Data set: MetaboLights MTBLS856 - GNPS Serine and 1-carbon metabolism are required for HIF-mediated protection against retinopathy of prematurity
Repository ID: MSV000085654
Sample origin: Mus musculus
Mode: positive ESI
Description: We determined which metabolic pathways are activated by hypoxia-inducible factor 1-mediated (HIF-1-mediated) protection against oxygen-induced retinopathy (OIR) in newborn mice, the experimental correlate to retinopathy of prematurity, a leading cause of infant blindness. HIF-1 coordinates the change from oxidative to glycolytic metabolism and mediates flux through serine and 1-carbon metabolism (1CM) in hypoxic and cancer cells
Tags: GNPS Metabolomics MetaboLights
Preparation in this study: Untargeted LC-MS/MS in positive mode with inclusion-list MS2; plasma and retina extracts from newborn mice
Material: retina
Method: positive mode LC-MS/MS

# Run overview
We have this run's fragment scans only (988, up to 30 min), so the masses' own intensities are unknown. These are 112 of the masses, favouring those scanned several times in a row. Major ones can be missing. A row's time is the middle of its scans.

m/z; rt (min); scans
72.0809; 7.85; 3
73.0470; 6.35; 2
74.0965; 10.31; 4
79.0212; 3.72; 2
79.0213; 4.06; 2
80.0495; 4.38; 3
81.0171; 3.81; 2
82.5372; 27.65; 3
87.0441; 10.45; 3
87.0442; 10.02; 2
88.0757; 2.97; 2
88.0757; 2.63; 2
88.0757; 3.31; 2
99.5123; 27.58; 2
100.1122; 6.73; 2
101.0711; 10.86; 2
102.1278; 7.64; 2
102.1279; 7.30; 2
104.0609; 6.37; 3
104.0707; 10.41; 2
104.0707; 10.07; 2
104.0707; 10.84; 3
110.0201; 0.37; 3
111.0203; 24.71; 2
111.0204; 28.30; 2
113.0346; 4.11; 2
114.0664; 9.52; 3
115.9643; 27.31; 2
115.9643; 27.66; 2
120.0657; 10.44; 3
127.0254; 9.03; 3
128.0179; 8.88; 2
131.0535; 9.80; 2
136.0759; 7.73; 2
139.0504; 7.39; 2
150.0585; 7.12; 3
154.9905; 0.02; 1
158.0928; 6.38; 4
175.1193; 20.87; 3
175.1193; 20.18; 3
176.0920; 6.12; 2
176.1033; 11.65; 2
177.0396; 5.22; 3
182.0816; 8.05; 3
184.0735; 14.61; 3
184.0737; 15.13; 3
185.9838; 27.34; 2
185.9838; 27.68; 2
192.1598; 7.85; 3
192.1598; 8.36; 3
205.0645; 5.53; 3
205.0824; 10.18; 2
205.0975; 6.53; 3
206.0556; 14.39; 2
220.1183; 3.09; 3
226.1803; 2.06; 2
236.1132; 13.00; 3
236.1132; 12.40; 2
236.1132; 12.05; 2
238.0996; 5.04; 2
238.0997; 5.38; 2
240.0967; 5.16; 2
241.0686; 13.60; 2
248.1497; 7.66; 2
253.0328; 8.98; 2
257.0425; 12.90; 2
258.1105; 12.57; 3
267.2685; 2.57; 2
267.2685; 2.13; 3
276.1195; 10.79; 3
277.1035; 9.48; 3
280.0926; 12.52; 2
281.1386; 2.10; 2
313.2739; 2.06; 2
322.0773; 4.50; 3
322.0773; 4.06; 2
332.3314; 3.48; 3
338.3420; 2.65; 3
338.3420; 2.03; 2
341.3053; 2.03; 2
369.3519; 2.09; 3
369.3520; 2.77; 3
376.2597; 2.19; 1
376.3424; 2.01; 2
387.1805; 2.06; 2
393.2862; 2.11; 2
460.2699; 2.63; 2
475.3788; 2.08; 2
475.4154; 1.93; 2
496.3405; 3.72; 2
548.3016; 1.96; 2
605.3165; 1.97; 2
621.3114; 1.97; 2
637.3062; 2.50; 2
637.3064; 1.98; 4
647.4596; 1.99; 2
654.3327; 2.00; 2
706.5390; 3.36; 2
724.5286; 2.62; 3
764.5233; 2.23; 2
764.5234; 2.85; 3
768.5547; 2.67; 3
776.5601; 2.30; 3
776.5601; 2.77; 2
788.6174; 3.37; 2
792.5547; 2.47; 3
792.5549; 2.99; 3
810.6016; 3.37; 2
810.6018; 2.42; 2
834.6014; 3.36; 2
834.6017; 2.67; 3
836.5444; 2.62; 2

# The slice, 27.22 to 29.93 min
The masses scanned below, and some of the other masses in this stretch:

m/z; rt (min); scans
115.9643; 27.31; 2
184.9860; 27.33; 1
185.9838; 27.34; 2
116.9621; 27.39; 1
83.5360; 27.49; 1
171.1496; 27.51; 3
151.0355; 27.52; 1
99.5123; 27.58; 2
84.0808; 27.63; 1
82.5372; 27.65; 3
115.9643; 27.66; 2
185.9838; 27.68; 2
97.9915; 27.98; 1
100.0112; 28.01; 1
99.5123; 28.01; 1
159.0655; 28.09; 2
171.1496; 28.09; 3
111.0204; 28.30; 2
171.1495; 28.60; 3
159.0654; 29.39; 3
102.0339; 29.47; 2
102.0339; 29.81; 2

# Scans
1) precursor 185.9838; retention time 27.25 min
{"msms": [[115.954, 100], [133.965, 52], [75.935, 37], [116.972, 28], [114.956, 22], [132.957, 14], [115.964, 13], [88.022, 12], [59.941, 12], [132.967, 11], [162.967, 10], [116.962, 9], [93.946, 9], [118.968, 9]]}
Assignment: Reads as inorganic or metal-containing ion. (p = 0.80)

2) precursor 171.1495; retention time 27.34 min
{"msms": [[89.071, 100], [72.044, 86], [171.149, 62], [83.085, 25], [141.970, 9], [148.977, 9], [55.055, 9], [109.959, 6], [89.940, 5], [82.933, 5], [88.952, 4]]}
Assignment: Ion C9H19N2O+, likely [M+H]+ of C9H18N2O; structure open. (p = 0.88).
Assigned peaks:
m/z 171.149 C9H19N2O+ (precursor)
m/z 89.071 C3H9N2O+
m/z 83.085 C6H11+
m/z 72.044 C3H6NO+
m/z 55.055 C4H7+
Candidates for C9H18N2O [M+H]+, with the chance of each:
3-Cyclohexyl-1,1-dimethylurea, CN(C)C(=O)NC1CCCCC1 27%
not listed 73%

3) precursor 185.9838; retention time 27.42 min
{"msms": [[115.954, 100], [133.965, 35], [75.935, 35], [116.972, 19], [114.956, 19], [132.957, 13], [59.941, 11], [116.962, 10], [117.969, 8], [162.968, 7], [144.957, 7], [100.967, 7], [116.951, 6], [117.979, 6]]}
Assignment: Reads as inorganic or metal-containing ion. (p = 0.80)

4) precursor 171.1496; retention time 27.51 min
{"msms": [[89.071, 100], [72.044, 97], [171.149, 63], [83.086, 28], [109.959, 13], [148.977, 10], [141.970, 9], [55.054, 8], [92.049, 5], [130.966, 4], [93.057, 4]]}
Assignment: [M+H]+ of C9H18N2O; best candidate, uncertain: 3-Cyclohexyl-1,1-dimethylurea, CN(C)C(=O)NC1CCCCC1. (p = 0.57).
Assigned peaks:
m/z 171.149 C9H19N2O+ (precursor)
m/z 92.049 C6H6N+
m/z 89.071 C3H9N2O+
m/z 83.086 C6H11+
m/z 72.044 C3H6NO+
m/z 55.054 C4H7+
Candidates for C9H18N2O [M+H]+, with the chance of each:
3-Cyclohexyl-1,1-dimethylurea, CN(C)C(=O)NC1CCCCC1 57%
not listed 43%

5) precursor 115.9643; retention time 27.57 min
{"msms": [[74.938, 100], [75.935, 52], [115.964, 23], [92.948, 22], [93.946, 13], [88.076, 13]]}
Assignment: Reads as inorganic or metal-containing ion. (p = 0.80)

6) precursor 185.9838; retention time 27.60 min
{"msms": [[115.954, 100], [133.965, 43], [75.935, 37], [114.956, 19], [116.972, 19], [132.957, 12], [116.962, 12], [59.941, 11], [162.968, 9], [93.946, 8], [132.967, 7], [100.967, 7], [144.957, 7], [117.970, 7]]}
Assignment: Reads as inorganic or metal-containing ion. (p = 0.80)

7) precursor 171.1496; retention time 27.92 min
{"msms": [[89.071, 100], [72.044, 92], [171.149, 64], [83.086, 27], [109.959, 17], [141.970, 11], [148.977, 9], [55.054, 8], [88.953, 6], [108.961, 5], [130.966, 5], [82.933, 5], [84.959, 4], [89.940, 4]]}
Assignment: Ion C9H19N2O+, likely [M+H]+ of C9H18N2O; structure open. (p = 0.88).
Assigned peaks:
m/z 171.149 C9H19N2O+ (precursor)
m/z 89.071 C3H9N2O+
m/z 83.086 C6H11+
m/z 72.044 C3H6NO+
m/z 55.054 C4H7+
Candidates for C9H18N2O [M+H]+, with the chance of each:
3-Cyclohexyl-1,1-dimethylurea, CN(C)C(=O)NC1CCCCC1 27%
not listed 73%

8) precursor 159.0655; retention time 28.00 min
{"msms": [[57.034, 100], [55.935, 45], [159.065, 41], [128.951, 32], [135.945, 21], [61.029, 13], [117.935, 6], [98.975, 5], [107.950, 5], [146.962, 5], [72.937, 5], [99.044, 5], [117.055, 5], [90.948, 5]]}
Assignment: Tentative composition C7H11O4+. (p = 0.74).
Assigned peaks:
m/z 159.065 C7H11O4+ (precursor)
m/z 117.055 C5H9O3+
m/z 99.044 C5H7O2+
m/z 61.029 C2H5O2+
m/z 57.034 C3H5O+
Candidates, with the chance of each:
Glyceryl diacetate, CC(=O)OCC(CO)OC(C)=O as [M+H-H2O]+ 28%
(3-acetyloxy-2-hydroxypropyl) acetate, CC(=O)OCC(O)COC(C)=O as [M+H-H2O]+ 6%
2-acetyloxyprop-1-enyl acetate, CC(=O)OC=C(C)OC(C)=O as [M+H]+ 3%
not listed 63%

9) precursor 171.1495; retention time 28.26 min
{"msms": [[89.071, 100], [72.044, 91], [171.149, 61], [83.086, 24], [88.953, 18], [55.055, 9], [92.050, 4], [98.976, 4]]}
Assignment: Ion C9H19N2O+, likely [M+H]+ of C9H18N2O; structure open. (p = 0.89).
Assigned peaks:
m/z 171.149 C9H19N2O+ (precursor)
m/z 92.050 C6H6N+
m/z 89.071 C3H9N2O+
m/z 83.086 C6H11+
m/z 72.044 C3H6NO+
m/z 55.055 C4H7+
Candidates for C9H18N2O [M+H]+, with the chance of each:
3-Cyclohexyl-1,1-dimethylurea, CN(C)C(=O)NC1CCCCC1 40%
not listed 60%

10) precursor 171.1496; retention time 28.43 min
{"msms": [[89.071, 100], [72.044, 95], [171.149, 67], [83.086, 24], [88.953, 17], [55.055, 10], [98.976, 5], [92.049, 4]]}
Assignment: Ion C9H19N2O+, likely [M+H]+ of C9H18N2O; structure open. (p = 0.89).
Assigned peaks:
m/z 171.149 C9H19N2O+ (precursor)
m/z 92.049 C6H6N+
m/z 89.071 C3H9N2O+
m/z 83.086 C6H11+
m/z 72.044 C3H6NO+
m/z 55.055 C4H7+
Candidates for C9H18N2O [M+H]+, with the chance of each:
3-Cyclohexyl-1,1-dimethylurea, CN(C)C(=O)NC1CCCCC1 40%
not listed 60%

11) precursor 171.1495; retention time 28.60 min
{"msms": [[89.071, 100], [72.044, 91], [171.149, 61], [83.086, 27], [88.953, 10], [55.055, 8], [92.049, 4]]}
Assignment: Ion C9H19N2O+, likely [M+H]+ of C9H18N2O; structure open. (p = 0.89).
Assigned peaks:
m/z 171.149 C9H19N2O+ (precursor)
m/z 92.049 C6H6N+
m/z 89.071 C3H9N2O+
m/z 83.086 C6H11+
m/z 72.044 C3H6NO+
m/z 55.055 C4H7+
Candidates for C9H18N2O [M+H]+, with the chance of each:
3-Cyclohexyl-1,1-dimethylurea, CN(C)C(=O)NC1CCCCC1 28%
not listed 72%

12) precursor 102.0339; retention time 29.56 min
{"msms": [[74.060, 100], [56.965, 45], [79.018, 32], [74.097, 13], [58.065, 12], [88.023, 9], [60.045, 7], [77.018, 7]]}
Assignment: No confident match or formula.

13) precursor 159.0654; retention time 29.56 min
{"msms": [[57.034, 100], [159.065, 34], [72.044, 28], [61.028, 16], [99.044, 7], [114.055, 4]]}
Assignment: Ion C7H11O4+, likely [M+H]+ of C7H10O4; structure open. (p = 0.81).
Assigned peaks:
m/z 159.065 C7H11O4+ (precursor)
m/z 99.044 C5H7O2+
m/z 61.028 C2H5O2+
m/z 57.034 C3H5O+
Candidates for C7H10O4 [M+H]+, with the chance of each:
[(E)-3-acetyloxyprop-2-enyl] acetate, CC(=O)OC=CCOC(C)=O 9%
acetyl 3-oxopentanoate, CCC(=O)CC(=O)OC(C)=O 4%
2-hydroxy-5-oxohept-2-enoic acid, CCC(=O)CC=C(O)C(=O)O 4%
1-(dioxiran-3-yl)hexane-2,4-dione, CCC(=O)CC(=O)CC1OO1 4%
methyl 2,4-dioxohexanoate, CCC(=O)CC(=O)C(=O)OC 4%
not listed 75%

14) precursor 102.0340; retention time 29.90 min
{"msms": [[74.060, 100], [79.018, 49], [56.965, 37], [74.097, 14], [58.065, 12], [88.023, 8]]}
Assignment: No annotation.

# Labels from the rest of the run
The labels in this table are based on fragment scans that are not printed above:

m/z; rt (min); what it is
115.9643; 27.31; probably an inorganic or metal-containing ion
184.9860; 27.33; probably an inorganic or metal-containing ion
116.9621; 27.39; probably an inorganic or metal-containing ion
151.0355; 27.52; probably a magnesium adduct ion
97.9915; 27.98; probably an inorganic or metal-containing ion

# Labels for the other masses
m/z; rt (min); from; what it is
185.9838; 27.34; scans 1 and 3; probably an inorganic or metal-containing ion
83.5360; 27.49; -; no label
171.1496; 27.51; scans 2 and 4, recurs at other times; tentatively 3-Cyclohexyl-1,1-dimethylurea, C9H18N2O [M+H]+ (perhaps background, or a peak's tail)
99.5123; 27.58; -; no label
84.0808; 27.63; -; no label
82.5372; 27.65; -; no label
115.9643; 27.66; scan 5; probably an inorganic or metal-containing ion
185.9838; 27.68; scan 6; probably an inorganic or metal-containing ion
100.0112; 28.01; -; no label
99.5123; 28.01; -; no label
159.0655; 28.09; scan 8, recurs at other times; tentatively C7H11O4+ (perhaps background, or a peak's tail)
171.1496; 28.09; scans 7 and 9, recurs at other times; probably C9H18N2O [M+H]+ (perhaps background, or a peak's tail)
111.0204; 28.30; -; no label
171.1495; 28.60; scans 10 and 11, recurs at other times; probably C9H18N2O [M+H]+ (perhaps background, or a peak's tail)
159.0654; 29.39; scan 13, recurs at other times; probably C7H10O4 [M+H]+ (perhaps background, or a peak's tail)
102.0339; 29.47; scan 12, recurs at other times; no label (perhaps background, or a peak's tail)
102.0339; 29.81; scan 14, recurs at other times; no label (perhaps background, or a peak's tail)